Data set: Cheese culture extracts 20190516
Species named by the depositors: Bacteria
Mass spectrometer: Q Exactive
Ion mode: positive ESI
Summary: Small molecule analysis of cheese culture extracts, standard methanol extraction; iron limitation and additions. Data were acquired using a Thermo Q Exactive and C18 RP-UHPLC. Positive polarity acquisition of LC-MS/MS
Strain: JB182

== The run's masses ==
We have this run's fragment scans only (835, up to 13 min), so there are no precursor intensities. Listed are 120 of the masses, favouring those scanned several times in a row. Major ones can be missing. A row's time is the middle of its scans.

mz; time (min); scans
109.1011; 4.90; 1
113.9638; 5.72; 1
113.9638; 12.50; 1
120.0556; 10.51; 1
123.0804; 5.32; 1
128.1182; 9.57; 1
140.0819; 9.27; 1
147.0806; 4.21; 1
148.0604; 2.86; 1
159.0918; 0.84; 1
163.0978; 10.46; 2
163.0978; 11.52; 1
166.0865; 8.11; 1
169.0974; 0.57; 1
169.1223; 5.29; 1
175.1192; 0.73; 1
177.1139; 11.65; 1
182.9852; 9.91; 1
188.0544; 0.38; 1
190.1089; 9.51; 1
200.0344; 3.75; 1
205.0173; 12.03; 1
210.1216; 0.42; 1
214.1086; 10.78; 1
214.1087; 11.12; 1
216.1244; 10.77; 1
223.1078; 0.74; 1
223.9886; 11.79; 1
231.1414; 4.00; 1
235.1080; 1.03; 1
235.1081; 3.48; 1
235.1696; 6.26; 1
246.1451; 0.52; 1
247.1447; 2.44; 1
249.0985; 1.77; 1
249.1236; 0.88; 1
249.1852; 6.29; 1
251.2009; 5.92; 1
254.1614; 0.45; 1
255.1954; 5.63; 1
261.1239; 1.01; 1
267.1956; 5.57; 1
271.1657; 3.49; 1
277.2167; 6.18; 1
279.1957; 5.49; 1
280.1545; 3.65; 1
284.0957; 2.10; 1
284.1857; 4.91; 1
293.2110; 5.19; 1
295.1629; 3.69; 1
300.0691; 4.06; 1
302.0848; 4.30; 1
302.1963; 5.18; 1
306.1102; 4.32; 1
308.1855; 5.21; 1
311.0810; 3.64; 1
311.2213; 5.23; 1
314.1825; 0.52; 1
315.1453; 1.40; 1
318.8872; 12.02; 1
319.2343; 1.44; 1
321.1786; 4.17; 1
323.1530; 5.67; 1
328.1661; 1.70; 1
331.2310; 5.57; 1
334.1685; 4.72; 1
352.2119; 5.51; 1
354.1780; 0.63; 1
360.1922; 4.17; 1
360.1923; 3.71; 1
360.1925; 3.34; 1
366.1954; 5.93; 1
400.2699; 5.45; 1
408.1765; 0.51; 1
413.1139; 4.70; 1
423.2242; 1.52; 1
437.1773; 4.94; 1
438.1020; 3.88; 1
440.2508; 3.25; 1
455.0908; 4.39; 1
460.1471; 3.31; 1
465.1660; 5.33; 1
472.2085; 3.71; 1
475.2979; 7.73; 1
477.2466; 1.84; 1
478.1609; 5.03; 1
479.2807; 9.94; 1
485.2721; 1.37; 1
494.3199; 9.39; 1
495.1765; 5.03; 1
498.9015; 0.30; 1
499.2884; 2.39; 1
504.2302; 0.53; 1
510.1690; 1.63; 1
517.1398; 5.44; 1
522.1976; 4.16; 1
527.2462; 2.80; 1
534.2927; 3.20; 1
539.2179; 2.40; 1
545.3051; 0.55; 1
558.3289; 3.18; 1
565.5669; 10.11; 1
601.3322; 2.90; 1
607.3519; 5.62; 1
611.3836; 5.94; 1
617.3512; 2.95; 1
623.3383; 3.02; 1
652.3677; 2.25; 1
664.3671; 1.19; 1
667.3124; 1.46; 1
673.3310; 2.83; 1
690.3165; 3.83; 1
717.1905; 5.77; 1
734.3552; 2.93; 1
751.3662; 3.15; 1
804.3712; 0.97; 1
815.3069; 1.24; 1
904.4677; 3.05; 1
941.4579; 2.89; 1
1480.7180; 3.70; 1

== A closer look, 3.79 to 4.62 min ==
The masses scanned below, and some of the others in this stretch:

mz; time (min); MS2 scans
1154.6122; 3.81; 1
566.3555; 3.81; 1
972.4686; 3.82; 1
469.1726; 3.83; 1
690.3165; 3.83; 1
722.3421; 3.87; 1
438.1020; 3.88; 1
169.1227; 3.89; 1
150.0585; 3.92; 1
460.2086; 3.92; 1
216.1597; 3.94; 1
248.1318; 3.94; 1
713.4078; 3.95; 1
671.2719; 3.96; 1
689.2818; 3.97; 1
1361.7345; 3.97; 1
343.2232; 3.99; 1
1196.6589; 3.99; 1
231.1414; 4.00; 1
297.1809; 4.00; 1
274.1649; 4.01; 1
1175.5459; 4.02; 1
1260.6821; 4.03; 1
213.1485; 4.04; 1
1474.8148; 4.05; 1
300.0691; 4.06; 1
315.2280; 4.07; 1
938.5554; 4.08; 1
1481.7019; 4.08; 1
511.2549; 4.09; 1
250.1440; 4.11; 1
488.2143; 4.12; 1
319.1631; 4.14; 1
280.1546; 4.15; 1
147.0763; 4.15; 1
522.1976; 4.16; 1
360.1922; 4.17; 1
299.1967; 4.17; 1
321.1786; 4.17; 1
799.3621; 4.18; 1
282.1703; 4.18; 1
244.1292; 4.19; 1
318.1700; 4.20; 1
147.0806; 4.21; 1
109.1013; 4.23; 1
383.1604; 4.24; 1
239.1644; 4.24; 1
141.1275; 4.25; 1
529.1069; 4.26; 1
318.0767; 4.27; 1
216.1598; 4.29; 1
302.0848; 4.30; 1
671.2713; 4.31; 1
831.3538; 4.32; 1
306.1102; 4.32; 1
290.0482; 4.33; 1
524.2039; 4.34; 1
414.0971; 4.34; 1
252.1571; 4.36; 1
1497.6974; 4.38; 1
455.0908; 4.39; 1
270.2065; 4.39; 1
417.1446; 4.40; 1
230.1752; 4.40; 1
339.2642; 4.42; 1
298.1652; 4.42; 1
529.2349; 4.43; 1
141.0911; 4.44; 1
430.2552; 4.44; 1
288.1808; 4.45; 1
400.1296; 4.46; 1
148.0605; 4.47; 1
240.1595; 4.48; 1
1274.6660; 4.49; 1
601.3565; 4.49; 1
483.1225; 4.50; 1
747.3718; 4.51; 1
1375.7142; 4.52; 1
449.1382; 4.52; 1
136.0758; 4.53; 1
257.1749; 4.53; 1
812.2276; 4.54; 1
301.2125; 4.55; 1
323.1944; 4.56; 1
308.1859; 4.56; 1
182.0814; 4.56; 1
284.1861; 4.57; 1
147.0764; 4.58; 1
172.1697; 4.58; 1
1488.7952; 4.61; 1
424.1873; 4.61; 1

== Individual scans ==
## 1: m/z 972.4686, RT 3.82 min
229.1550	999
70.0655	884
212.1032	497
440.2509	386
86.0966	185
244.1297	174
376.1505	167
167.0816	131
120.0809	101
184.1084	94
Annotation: By mass alone: 167.0816 C8H11N2O2+, 120.0809 C8H10N+, 86.0966 C5H12N+, 70.0655 C4H8N+. Possible markers: 86.0966 (leucine or isoleucine immonium), 70.0655 (proline immonium).

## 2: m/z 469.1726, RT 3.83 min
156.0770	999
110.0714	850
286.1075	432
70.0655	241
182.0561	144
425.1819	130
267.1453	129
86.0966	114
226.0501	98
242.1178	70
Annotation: Ion formula probably C23H25N4O7+. Estimated probability 0.79.
Peaks:
- 70.0655 C4H8N+
- 86.0966 C5H12N+
- 110.0714 C5H8N3+
- 156.0770 C6H10N3O2+
- 182.0561 C7H8N3O3+
- 226.0501 C13H8NO3+
- 242.1178 C15H16NO2+
- 267.1453 C12H19N4O3+
- 286.1075 C16H16NO4+
- 425.1819 C22H25N4O5+ (CO2 lost)

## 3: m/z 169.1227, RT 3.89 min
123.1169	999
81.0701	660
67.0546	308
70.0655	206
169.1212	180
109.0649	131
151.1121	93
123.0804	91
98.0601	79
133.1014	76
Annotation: Losses from the precursor: CH2O2 to 123.1169. By mass alone: 151.1121 C10H15O+, 123.1169 C9H15+, 123.0804 C8H11O+, 109.0649 C7H9O+, 98.0601 C5H8NO+, 81.0701 C6H9+, 67.0546 C5H7+.

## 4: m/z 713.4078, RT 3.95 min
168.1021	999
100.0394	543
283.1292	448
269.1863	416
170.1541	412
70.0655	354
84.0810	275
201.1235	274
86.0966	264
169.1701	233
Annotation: By mass alone: 170.1541 C10H20NO+, 169.1701 C10H21N2+, 168.1021 C9H14NO2+, 100.0394 C4H6NO2+, 86.0966 C5H12N+, 84.0810 C5H10N+, 70.0655 C4H8N+. Possible markers: 86.0966 (leucine or isoleucine immonium), 84.0810 (lysine or pipecolate immonium), 70.0655 (proline immonium). Candidate ion formulas, none certain: C33H57N6O11+, score 0.23.

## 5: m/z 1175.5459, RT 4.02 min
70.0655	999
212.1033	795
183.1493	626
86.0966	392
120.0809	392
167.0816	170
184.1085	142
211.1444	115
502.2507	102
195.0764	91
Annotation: By mass alone: 167.0816 C8H11N2O2+, 120.0809 C8H10N+, 86.0966 C5H12N+, 70.0655 C4H8N+. Possible markers: 120.0809 (phenylalanine immonium), 86.0966 (leucine or isoleucine immonium), 70.0655 (proline immonium).

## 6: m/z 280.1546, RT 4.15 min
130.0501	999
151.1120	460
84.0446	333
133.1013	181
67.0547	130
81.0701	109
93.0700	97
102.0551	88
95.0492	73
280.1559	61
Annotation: Ion formula C15H22NO4+; adduct and structure open. Estimated probability 1.00. Likely class: Carboxylic acids and derivatives.
Peaks:
- 67.0547 C5H7+
- 81.0701 C6H9+
- 84.0446 C4H6NO+
- 93.0700 C7H9+
- 95.0492 C6H7O+
- 102.0551 C4H8NO2+
- 130.0501 C5H8NO3+
- 133.1013 C10H13+
- 151.1120 C10H15O+
- 280.1559 C15H22NO4+ precursor

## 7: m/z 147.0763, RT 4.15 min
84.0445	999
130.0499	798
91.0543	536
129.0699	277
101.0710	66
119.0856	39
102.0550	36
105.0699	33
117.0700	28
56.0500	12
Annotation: Losses from the precursor: NH3 to 130.0499. By mass alone: 130.0499 C5H8NO3+, 101.0710 C4H9N2O+, 84.0445 C4H6NO+. Possible markers: 84.0445 (glutamate or glutamine fragment).

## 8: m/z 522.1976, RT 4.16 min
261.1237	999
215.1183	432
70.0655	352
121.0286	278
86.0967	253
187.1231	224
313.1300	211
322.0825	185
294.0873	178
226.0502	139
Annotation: By mass alone: 86.0967 C5H12N+, 70.0655 C4H8N+. Possible markers: 86.0967 (leucine or isoleucine immonium), 70.0655 (proline immonium).

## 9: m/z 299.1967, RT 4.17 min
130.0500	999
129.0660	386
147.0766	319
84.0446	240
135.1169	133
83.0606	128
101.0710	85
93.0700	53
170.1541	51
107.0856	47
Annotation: Ion formula C15H27N2O4+; adduct and structure open. Estimated probability 1.00.
Peaks:
- 83.0606 C4H7N2+
- 84.0446 C4H6NO+
- 93.0700 C7H9+
- 101.0710 C4H9N2O+
- 107.0856 C8H11+
- 129.0660 C5H9N2O2+
- 130.0500 C5H8NO3+
- 135.1169 C10H15+
- 147.0766 C5H11N2O3+
- 170.1541 C10H20NO+

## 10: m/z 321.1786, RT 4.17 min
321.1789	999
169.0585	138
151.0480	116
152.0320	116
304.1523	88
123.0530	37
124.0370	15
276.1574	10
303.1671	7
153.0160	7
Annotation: Likely formula C15H26N2O4 ([M+Na]+, ion C15H26N2NaO4+). Estimated probability 0.99.
Peaks:
- 123.0530 C4H8N2NaO+
- 124.0370 C4H7NNaO2+
- 151.0480 C5H8N2NaO2+
- 152.0320 C5H7NNaO3+
- 153.0160 C5H6NaO4+
- 169.0585 C5H10N2NaO3+
- 276.1574 C14H23NNaO3+ (CH3NO lost)
- 304.1523 C15H23NNaO4+ (NH3 lost)
- 321.1789 C15H26N2NaO4+ precursor

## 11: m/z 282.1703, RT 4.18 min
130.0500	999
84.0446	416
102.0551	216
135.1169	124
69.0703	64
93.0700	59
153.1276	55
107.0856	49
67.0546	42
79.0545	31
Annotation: Ion formula C15H24NO4+; adduct and structure open. Estimated probability 1.00.
Peaks:
- 67.0546 C5H7+
- 69.0703 C5H9+
- 84.0446 C4H6NO+
- 93.0700 C7H9+
- 102.0551 C4H8NO2+
- 107.0856 C8H11+
- 130.0500 C5H8NO3+
- 135.1169 C10H15+
- 153.1276 C10H17O+

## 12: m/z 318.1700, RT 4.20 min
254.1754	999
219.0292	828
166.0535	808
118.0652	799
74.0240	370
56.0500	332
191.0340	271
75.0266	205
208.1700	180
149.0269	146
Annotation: Ion formula probably C18H24NO4+.

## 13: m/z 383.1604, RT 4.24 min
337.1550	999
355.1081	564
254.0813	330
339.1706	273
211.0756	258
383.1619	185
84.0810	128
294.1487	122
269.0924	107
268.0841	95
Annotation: Likely formula C21H22N2O5 ([M+H]+, ion C21H23N2O5+). Estimated probability 0.72.
Peaks:
- 84.0810 C5H10N+
- 211.0756 C14H11O2+
- 254.0813 C15H12NO3+
- 269.0924 C15H13N2O3+
- 294.1487 C19H20NO2+ (C2H3NO3 lost)
- 337.1550 C20H21N2O3+ (CH2O2 lost)
- 339.1706 C20H23N2O3+ (CO2 lost)
- 383.1619 C21H23N2O5+ precursor

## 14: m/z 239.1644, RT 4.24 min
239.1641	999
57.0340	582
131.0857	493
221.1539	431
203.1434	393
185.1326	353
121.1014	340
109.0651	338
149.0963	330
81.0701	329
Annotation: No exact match. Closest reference: FA 18:2;O3 ([M+H-2H2O]+ 293.2111), shifted by -54.0470 (-C4H6). (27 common, 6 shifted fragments) That gives C14H23O3+. Treat the relationship as a lead only.
Peaks:
- 81.0701 C6H9+
- 109.0651 C7H9O+
- 121.1014 C9H13+
- 131.0857 C10H11+
- 149.0963 C10H13O+ (C4H10O2 lost)
- 185.1326 C14H17+ (3 H2O lost)
- 203.1434 C14H19O+ (2 H2O lost)
- 221.1539 C14H21O2+ (H2O lost)
- 239.1641 C14H23O3+ precursor

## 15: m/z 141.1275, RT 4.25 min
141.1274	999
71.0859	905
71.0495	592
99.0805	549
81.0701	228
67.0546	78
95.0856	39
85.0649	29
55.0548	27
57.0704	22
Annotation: Ion formula C9H17O+; adduct and structure open. Possibly formed in the source. Estimated probability 1.00.
Peaks:
- 67.0546 C5H7+ (C4H10O lost)
- 71.0495 C4H7O+ (C5H10 lost)
- 71.0859 C5H11+ (C4H6O lost)
- 81.0701 C6H9+ (C3H8O lost)
- 95.0856 C7H11+ (C2H6O lost)
- 99.0805 C6H11O+ (C3H6 lost)
- 141.1274 C9H17O+ precursor

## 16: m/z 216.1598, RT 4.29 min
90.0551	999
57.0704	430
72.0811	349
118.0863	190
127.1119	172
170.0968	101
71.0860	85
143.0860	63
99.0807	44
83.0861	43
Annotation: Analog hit: Ala-C10:0 | CCCCCCCCCC(=O)NC(C)C(=O)O | [M+H]+ | delta -28.0313 | -C2H4. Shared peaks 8, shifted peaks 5. Formula C11H21NO3, [M+H]+. Most simply C2H4 fewer (chain two carbons shorter), position undetermined. The scaffold is a hypothesis.
Peaks:
- 57.0704 C4H9+
- 71.0860 C5H11+
- 72.0811 C4H10N+
- 83.0861 C6H11+
- 90.0551 C3H8NO2+
- 99.0807 C6H11O+
- 118.0863 C5H12NO2+ (C6H10O lost)
- 127.1119 C8H15O+ (C3H7NO2 lost)

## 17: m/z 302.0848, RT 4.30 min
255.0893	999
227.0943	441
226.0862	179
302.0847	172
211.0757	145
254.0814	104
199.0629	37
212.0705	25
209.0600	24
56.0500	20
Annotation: Level 4: C16H15NO3S | [M+H]+.
Peaks:
- 211.0757 C14H11O2+ (C2H5NOS lost)
- 226.0862 C14H12NO2+ (C2H4OS lost)
- 227.0943 C14H13NO2+•
- 254.0814 C15H12NO3+ (CH4S lost)
- 255.0893 C15H13NO3+•
- 302.0847 C16H16NO3S+ precursor

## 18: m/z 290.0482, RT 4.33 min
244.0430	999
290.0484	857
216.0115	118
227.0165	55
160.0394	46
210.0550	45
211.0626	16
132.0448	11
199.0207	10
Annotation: Likely formula C14H11NO4S ([M+H]+, ion C14H12NO4S+). Estimated probability 0.87.
Peaks:
- 160.0394 C9H6NO2+
- 210.0550 C13H8NO2+ (CH4O2S lost)
- 216.0115 C11H6NO2S+ (C3H6O2 lost)
- 227.0165 C13H7O2S+ (CH5NO2 lost)
- 244.0430 C13H10NO2S+ (CH2O2 lost)
- 290.0484 C14H12NO4S+ precursor

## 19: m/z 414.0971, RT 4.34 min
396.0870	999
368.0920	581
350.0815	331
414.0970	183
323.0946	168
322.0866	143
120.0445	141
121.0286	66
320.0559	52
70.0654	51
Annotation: Ion formula C24H16NO6+; adduct and structure open. Estimated probability 0.96.
Peaks:
- 120.0445 C7H6NO+
- 121.0286 C7H5O2+
- 320.0559 C18H10NO5+ (C6H6O lost)
- 322.0866 C22H12NO2+ (C2H4O4 lost)
- 323.0946 C22H13NO2+•
- 350.0815 C23H12NO3+ (CH2O2 + H2O lost)
- 368.0920 C23H14NO4+ (CH2O2 lost)
- 396.0870 C24H14NO5+ (H2O lost)
- 414.0970 C24H16NO6+ precursor

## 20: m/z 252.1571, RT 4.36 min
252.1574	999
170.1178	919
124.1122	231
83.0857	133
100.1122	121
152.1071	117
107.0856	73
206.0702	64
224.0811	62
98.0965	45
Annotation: Likely formula C12H23NO3 ([M+Na]+, ion C12H23NNaO3+). Estimated probability 0.92. Likely class: Carboxylic acids and derivatives. This ion alone may not settle the call.
Peaks:
- 83.0857 C6H11+
- 98.0965 C6H12N+
- 100.1122 C6H14N+
- 107.0856 C8H11+
- 124.1122 C8H14N+
- 152.1071 C9H14NO+
- 170.1178 C9H16NO2+ (C3H7NaO lost)
- 252.1574 C12H23NNaO3+ precursor

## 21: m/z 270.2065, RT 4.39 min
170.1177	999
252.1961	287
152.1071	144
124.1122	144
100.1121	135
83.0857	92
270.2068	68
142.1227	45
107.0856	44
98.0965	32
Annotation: Likely formula C15H27NO3 ([M+H]+, ion C15H28NO3+). Estimated probability 0.98.
Peaks:
- 83.0857 C6H11+
- 100.1121 C6H14N+
- 107.0856 C8H11+
- 124.1122 C8H14N+
- 142.1227 C8H16NO+
- 152.1071 C9H14NO+
- 170.1177 C9H16NO2+
- 252.1961 C15H26NO2+ (H2O lost)
- 270.2068 C15H28NO3+ precursor

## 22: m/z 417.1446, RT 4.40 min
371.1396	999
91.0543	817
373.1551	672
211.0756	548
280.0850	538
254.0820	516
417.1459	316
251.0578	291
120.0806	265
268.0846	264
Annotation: Likely formula C24H20N2O5 ([M+H]+, ion C24H21N2O5+). Estimated probability 0.76.
Peaks:
- 91.0543 C7H7+
- 120.0806 C8H10N+
- 211.0756 C14H11O2+
- 251.0578 C15H9NO3+•
- 254.0820 C15H12NO3+
- 268.0846 C15H12N2O3+•
- 280.0850 C16H12N2O3+•
- 371.1396 C23H19N2O3+ (CH2O2 lost)
- 373.1551 C23H21N2O3+ (CO2 lost)
- 417.1459 C24H21N2O5+ precursor

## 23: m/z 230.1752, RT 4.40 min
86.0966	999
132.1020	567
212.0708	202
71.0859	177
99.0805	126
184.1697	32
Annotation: Comes out with scan 20, and together they fit one molecule, C12H23NO3, as [M+Na]+ there and [M+H]+ here. That would make the ion C12H24NO3+.
Peaks:
- 71.0859 C5H11+
- 86.0966 C5H12N+
- 99.0805 C6H11O+
- 132.1020 C6H14NO2+ (C6H10O lost)

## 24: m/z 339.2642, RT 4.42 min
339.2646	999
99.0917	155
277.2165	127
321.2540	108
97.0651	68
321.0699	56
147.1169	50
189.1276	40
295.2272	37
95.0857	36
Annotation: Ion formula probably C19H35N2O3+. Estimated probability 0.69.
Peaks:
- 95.0857 C7H11+
- 97.0651 C6H9O+
- 99.0917 C5H11N2+
- 147.1169 C11H15+
- 277.2165 C18H29O2+ (CH6N2O lost)
- 295.2272 C18H31O3+ (CH4N2 lost)
- 321.2540 C19H33N2O2+ (H2O lost)
- 339.2646 C19H35N2O3+ precursor

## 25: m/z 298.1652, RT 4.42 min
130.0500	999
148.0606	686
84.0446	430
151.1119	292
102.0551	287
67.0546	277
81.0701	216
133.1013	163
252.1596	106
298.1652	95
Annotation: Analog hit: 3-hydroxylauroyl glutamic acid | CCCCCCCCCC(O)CC(=O)NC(CCC(=O)O)C(=O)O | [M+H-H2O]+ | delta -30.0470 | -C2H6. (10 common, 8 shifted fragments) Ion formula C15H24NO5+. The scaffold is a hypothesis.
Peaks:
- 67.0546 C5H7+
- 81.0701 C6H9+
- 84.0446 C4H6NO+
- 102.0551 C4H8NO2+
- 130.0500 C5H8NO3+
- 133.1013 C10H13+
- 148.0606 C5H10NO4+
- 151.1119 C10H15O+
- 252.1596 C14H22NO3+ (CH2O2 lost)
- 298.1652 C15H24NO5+ precursor

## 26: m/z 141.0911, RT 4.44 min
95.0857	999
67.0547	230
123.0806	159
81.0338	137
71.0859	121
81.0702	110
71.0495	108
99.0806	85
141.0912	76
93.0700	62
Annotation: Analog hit: FA 9:2 | [M+H]+ | delta -14.0157 | -CH2. (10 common, 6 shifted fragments) Likely C8H12O2, observed as [M+H]+. Reads as one CH2 fewer (demethylated form or lower homolog). The formula is firmer than the structure.
Peaks:
- 67.0547 C5H7+ (C3H6O2 lost)
- 71.0495 C4H7O+ (C4H6O lost)
- 81.0338 C5H5O+ (C3H8O lost)
- 81.0702 C6H9+ (C2H4O2 lost)
- 93.0700 C7H9+ (CH4O2 lost)
- 95.0857 C7H11+ (CH2O2 lost)
- 99.0806 C6H11O+ (C2H2O lost)
- 123.0806 C8H11O+ (H2O lost)
- 141.0912 C8H13O2+ precursor

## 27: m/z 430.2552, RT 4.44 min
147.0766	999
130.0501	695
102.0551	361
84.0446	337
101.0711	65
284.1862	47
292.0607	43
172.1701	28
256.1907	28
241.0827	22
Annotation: Likely formula C20H35N3O7 ([M+H]+, ion C20H36N3O7+). Estimated probability 1.00. Likely class: Carboxylic acids and derivatives.
Candidates for C20H35N3O7 [M+H]+, with the chance of each:
- CCCCCCCCCC(=O)NC(CCC(N)=O)C(=O)NC(CCC(=O)O)C(=O)O (in silico): 0.08
- CCCCCCCCCC(=O)NC(CCC(=O)O)C(=O)NC(CCC(N)=O)C(=O)O (in silico): 0.07
- none of these: 0.85
Peaks:
- 84.0446 C4H6NO+
- 101.0711 C4H9N2O+
- 102.0551 C4H8NO2+
- 130.0501 C5H8NO3+
- 147.0766 C5H11N2O3+
- 284.1862 C15H26NO4+

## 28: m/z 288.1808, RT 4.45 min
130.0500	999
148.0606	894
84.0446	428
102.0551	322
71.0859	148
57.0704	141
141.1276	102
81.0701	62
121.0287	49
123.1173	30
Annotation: Likely formula C14H25NO5 ([M+H]+, ion C14H26NO5+). Estimated probability 1.00. Likely class: Carboxylic acids and derivatives.
Candidates for C14H25NO5 [M+H]+, with the chance of each:
- CC(C)CCCCCC(=O)NC(CCC(=O)O)C(=O)O (in silico): 0.12
- Glu-C9:0, CCCCCCCCC(=O)NC(CCC(=O)O)C(=O)O (in silico): 0.03
- none of these: 0.85
Peaks:
- 57.0704 C4H9+
- 71.0859 C5H11+
- 81.0701 C6H9+
- 84.0446 C4H6NO+
- 102.0551 C4H8NO2+
- 121.0287 C7H5O2+
- 130.0500 C5H8NO3+
- 141.1276 C9H17O+
- 148.0606 C5H10NO4+

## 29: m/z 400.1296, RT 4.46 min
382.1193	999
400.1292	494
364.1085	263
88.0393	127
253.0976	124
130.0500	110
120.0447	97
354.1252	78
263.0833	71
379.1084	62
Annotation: Likely formula C23H17N3O4 ([M+H]+, ion C23H18N3O4+). Estimated probability 0.76.
Peaks:
- 88.0393 C3H6NO2+
- 120.0447 C7H6NO+
- 130.0500 C5H8NO3+
- 253.0976 C15H13N2O2+
- 354.1252 C22H16N3O2+ (CH2O2 lost)
- 364.1085 C23H14N3O2+ (2 H2O lost)
- 382.1193 C23H16N3O3+ (H2O lost)
- 400.1292 C23H18N3O4+ precursor

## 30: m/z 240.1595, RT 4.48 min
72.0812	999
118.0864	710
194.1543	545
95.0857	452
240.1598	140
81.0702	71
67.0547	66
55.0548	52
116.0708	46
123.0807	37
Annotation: Level 3: related to FA 8:2 amide of leucine, with -CH2 (-14.0157 Da). (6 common, 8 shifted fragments) Ion C13H22NO3+, neutral C13H21NO3. Reads as one CH2 fewer (demethylated form or lower homolog).
Peaks:
- 55.0548 C4H7+
- 67.0547 C5H7+
- 72.0812 C4H10N+
- 81.0702 C6H9+
- 95.0857 C7H11+
- 116.0708 C5H10NO2+
- 118.0864 C5H12NO2+
- 123.0807 C8H11O+
- 194.1543 C12H20NO+ (CH2O2 lost)
- 240.1598 C13H22NO3+ precursor

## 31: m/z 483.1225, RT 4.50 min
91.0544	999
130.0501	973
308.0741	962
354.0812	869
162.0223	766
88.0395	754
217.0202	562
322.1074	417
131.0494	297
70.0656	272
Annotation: By mass alone: 130.0501 C5H8NO3+, 91.0544 C7H7+, 88.0395 C3H6NO2+, 70.0656 C4H8N+. Possible markers: 91.0544 (benzyl or tropylium), 70.0656 (proline immonium). Candidate ion formulas, none certain: C16H27N4O9S2+, score 0.13.

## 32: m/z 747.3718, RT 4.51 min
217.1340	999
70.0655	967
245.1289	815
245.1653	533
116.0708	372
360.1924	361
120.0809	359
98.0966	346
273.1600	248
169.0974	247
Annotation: Ion formula probably C39H51N6O9+. Estimated probability 0.87.
Peaks:
- 70.0655 C4H8N+
- 98.0966 C6H12N+
- 116.0708 C5H10NO2+
- 120.0809 C8H10N+
- 169.0974 C8H13N2O2+
- 217.1340 C13H17N2O+
- 245.1289 C14H17N2O2+
- 245.1653 C15H21N2O+
- 273.1600 C16H21N2O2+
- 360.1924 C19H26N3O4+

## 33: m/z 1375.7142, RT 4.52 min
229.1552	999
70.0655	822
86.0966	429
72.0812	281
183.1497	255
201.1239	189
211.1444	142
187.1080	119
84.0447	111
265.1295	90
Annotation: By mass alone: 86.0966 C5H12N+, 84.0447 C4H6NO+, 72.0812 C4H10N+, 70.0655 C4H8N+. Possible markers: 86.0966 (leucine or isoleucine immonium), 70.0655 (proline immonium).

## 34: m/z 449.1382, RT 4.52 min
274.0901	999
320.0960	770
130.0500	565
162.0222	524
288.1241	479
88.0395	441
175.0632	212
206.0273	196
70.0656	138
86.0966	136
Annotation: Formula C21H24N2O7S ([M+H]+), rings plus double bonds: 11. No structure assigned.
Peaks:
- 70.0656 C4H8N+
- 86.0966 C5H12N+
- 88.0395 C3H6NO2+
- 130.0500 C5H8NO3+
- 162.0222 C5H8NO3S+
- 175.0632 C10H9NO2+•
- 206.0273 C10H8NO2S+
- 274.0901 C15H16NO2S+
- 288.1241 C16H18NO4+
- 320.0960 C16H18NO4S+

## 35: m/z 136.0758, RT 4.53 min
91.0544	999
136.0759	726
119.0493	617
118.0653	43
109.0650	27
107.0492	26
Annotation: Ion formula C8H10NO+; adduct and structure open. Possibly formed in the source. Estimated probability 1.00.
Peaks:
- 91.0544 C7H7+ (CH3NO lost)
- 118.0653 C8H8N+ (H2O lost)
- 119.0493 C8H7O+ (NH3 lost)
- 136.0759 C8H10NO+ precursor

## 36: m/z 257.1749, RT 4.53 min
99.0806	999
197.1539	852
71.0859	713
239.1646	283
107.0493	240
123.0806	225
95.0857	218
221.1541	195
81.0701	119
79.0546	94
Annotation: Ion formula C14H25O4+; adduct and structure open. Estimated probability 0.99.
Peaks:
- 71.0859 C5H11+
- 79.0546 C6H7+
- 81.0701 C6H9+
- 95.0857 C7H11+
- 99.0806 C6H11O+
- 107.0493 C7H7O+
- 123.0806 C8H11O+
- 197.1539 C12H21O2+ (C2H4O2 lost)
- 221.1541 C14H21O2+ (2 H2O lost)
- 239.1646 C14H23O3+ (H2O lost)

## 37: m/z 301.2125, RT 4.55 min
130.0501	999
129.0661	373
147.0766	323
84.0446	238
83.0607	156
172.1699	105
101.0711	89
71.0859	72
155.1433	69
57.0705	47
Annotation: [M+H]+ of Gln-C10:0 (C15H28N2O4); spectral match. CCCCCCCCCC(=O)NC(CCC(N)=O)C(=O)O No standard was run, so an isomer is possible.
Peaks:
- 57.0705 C4H9+ from *CCCC
- 71.0859 C5H11+ from *CCCCC
- 83.0607 C4H7N2+
- 84.0446 C4H6NO+
- 101.0711 C4H9N2O+
- 129.0661 C5H9N2O2+
- 130.0501 C5H8NO3+ from *C(CCC(N)=O)C(=O)O
- 147.0766 C5H11N2O3+ from *NC(CCC(N)=O)C(=O)O
- 155.1433 C10H19O+ from *C(=O)CCCCCCCCC
- 172.1699 C10H22NO+ from *NC(=O)CCCCCCCCC

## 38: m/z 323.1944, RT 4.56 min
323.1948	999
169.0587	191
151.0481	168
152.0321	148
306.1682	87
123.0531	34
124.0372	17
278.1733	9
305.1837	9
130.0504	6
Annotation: Appears at about the same time as scan 37, and together they fit one molecule, C15H28N2O4, as [M+H]+ there and [M+Na]+ here. So this ion is probably C15H28N2NaO4+.
Peaks:
- 123.0531 C4H8N2NaO+
- 124.0372 C4H7NNaO2+
- 151.0481 C5H8N2NaO2+
- 152.0321 C5H7NNaO3+
- 169.0587 C5H10N2NaO3+
- 278.1733 C14H25NNaO3+ (CH3NO lost)
- 305.1837 C15H26N2NaO3+ (H2O lost)
- 306.1682 C15H25NNaO4+ (NH3 lost)
- 323.1948 C15H28N2NaO4+ precursor

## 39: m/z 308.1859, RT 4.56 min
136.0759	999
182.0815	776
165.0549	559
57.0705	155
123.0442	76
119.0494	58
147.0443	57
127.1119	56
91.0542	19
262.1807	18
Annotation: Tyr-C8:0, C17H25NO4, [M+H]+, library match (level 2). SMILES C(C)CCCCCC(=O)NC(Cc1ccc(O)cc1)C(=O)O.
Peaks:
- 57.0705 C4H9+ from *CCCC
- 91.0542 C7H7+ benzyl/tropylium
- 119.0494 C8H7O+
- 123.0442 C7H7O2+
- 127.1119 C8H15O+ from *C(=O)CCCCCCC
- 136.0759 C8H10NO+ tyrosine immonium
- 147.0443 C9H7O2+
- 165.0549 C9H9O3+ from *C(Cc1ccc(O)cc1)C(=O)O
- 182.0815 C9H12NO3+ from *NC(Cc1ccc(O)cc1)C(=O)O
- 262.1807 C16H24NO2+ (CH2O2 lost)

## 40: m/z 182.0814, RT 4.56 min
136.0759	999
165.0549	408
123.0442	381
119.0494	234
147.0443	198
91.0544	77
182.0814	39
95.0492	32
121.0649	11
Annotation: Neutral formula C9H11NO3 ([M+H]+); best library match Tyrosine, SMILES NC(Cc1ccc(O)cc1)C(=O)O.
Peaks:
- 91.0544 C7H7+ (C2H5NO3 lost)
- 95.0492 C6H7O+ (C3H5NO2 lost)
- 119.0494 C8H7O+ (CH5NO2 lost)
- 121.0649 C8H9O+ (CH3NO2 lost)
- 123.0442 C7H7O2+ (C2H5NO lost)
- 136.0759 C8H10NO+ (CH2O2 lost)
- 147.0443 C9H7O2+ (H2O + NH3 lost)
- 165.0549 C9H9O3+ (NH3 lost)
- 182.0814 C9H12NO3+ precursor

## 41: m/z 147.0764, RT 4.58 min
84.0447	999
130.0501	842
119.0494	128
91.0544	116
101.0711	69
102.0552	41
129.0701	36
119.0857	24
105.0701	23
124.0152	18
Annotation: Likely formula C5H10N2O3 ([M+H]+, ion C5H11N2O3+). Estimated probability 0.84.
Candidates for C5H10N2O3 [M+H]+, with the chance of each:
- Glutamine, NC(=O)CCC(N)C(=O)O: 0.36
- none of these: 0.64
Peaks:
- 84.0447 C4H6NO+ (CH5NO2 lost)
- 101.0711 C4H9N2O+ (CH2O2 lost)
- 102.0552 C4H8NO2+ (CH3NO lost)
- 130.0501 C5H8NO3+ (NH3 lost)

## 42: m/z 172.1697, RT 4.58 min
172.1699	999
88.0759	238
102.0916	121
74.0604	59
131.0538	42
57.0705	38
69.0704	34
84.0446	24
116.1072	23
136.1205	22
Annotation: Likely formula C10H21NO ([M+H]+, ion C10H22NO+). Estimated probability 0.95. Likely class: Fatty Acyls.
Candidates for C10H21NO [M+H]+, with the chance of each:
- Decanamide, CCCCCCCCCC(N)=O: 0.56
- none of these: 0.44
Peaks:
- 57.0705 C4H9+
- 69.0704 C5H9+
- 74.0604 C3H8NO+ (C7H14 lost)
- 88.0759 C4H10NO+ (C6H12 lost)
- 102.0916 C5H12NO+ (C5H10 lost)
- 116.1072 C6H14NO+ (C4H8 lost)
- 172.1699 C10H22NO+ precursor

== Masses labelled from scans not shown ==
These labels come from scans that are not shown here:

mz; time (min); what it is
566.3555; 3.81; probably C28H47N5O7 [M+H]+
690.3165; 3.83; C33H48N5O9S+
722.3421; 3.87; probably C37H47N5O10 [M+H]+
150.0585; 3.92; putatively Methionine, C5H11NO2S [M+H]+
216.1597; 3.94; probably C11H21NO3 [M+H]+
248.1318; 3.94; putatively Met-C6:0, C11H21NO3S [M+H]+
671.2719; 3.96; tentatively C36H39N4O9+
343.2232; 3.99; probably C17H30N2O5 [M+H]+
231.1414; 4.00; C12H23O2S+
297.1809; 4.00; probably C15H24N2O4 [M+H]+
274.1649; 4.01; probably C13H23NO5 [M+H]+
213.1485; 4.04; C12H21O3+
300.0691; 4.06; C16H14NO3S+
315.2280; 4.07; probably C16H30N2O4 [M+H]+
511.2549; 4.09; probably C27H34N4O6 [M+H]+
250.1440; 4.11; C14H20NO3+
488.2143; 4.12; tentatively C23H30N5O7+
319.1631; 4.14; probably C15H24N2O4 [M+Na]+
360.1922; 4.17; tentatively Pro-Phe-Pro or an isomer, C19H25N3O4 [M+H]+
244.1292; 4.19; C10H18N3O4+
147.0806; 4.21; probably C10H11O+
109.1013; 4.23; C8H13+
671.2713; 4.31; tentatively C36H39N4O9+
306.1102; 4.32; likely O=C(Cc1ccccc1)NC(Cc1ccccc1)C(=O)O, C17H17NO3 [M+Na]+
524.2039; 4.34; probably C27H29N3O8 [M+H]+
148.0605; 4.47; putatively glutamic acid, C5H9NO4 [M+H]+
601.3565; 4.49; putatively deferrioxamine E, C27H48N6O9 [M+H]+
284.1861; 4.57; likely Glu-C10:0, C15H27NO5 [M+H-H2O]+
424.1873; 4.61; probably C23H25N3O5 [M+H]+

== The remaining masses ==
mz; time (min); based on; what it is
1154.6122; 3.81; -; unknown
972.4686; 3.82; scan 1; unknown
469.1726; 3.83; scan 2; tentatively C23H25N4O7+
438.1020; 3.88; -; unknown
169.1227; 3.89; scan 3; unknown
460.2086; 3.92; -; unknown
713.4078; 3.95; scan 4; unknown
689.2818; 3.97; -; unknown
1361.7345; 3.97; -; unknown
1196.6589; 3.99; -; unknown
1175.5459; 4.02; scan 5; unknown
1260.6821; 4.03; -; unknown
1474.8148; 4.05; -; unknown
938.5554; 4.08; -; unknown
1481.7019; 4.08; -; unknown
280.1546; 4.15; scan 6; C15H22NO4+
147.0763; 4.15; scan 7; unknown
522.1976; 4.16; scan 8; unknown
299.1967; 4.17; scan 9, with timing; probably [M+H]+ of the molecule that gives 321.1786 (C15H26N2O4)
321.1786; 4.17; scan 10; probably C15H26N2O4 [M+Na]+
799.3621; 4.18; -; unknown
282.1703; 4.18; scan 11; C15H24NO4+
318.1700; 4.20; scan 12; tentatively C18H24NO4+
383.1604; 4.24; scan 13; probably C21H22N2O5 [M+H]+
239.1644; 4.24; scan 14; C14H23O3+
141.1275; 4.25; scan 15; C9H17O+
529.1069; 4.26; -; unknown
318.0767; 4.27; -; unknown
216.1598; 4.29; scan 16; probably C11H21NO3 [M+H]+
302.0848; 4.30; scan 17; probably C16H15NO3S [M+H]+
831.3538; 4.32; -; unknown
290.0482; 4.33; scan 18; probably C14H11NO4S [M+H]+
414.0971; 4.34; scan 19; C24H16NO6+
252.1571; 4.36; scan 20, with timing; probably [M+Na]+ of the molecule that gives 230.1752 (C12H23NO3)
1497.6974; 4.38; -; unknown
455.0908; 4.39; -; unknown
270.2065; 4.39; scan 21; probably C15H27NO3 [M+H]+
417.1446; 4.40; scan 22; probably C24H20N2O5 [M+H]+
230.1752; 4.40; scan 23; probably C12H23NO3 [M+H]+
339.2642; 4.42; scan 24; tentatively C19H35N2O3+
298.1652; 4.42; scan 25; C15H24NO5+
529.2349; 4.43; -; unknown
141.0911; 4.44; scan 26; probably C8H12O2 [M+H]+
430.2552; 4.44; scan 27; probably C20H35N3O7 [M+H]+
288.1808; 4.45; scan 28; probably C14H25NO5 [M+H]+
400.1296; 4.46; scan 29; probably C23H17N3O4 [M+H]+
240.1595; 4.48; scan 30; C13H22NO3+
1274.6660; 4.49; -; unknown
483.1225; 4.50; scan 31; unknown
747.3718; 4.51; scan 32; tentatively C39H51N6O9+
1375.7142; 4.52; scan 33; unknown
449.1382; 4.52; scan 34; probably C21H24N2O7S [M+H]+
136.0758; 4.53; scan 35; C8H10NO+
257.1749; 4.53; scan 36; C14H25O4+
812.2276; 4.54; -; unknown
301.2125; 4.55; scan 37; putatively Gln-C10:0, C15H28N2O4 [M+H]+
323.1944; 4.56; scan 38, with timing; probably [M+Na]+ of the molecule that gives 301.2125 (putatively Gln-C10:0)
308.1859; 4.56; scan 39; putatively Tyr-C8:0, C17H25NO4 [M+H]+
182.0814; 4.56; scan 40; putatively Tyrosine, C9H11NO3 [M+H]+
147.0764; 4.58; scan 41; probably C5H10N2O3 [M+H]+
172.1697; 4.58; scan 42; probably C10H21NO [M+H]+
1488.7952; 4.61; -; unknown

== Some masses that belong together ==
- At 4.17 min, 2 masses probably come from one molecule, C15H26N2O4: 321.1786 [M+Na]+ and 299.1967 [M+H]+.
- At 4.40 min, 2 masses probably come from one molecule, C12H23NO3: 230.1752 [M+H]+ and 252.1571 [M+Na]+.
- At 4.55 min, 2 masses probably come from one molecule, putatively Gln-C10:0 (C15H28N2O4): 301.2125 [M+H]+ and 323.1944 [M+Na]+.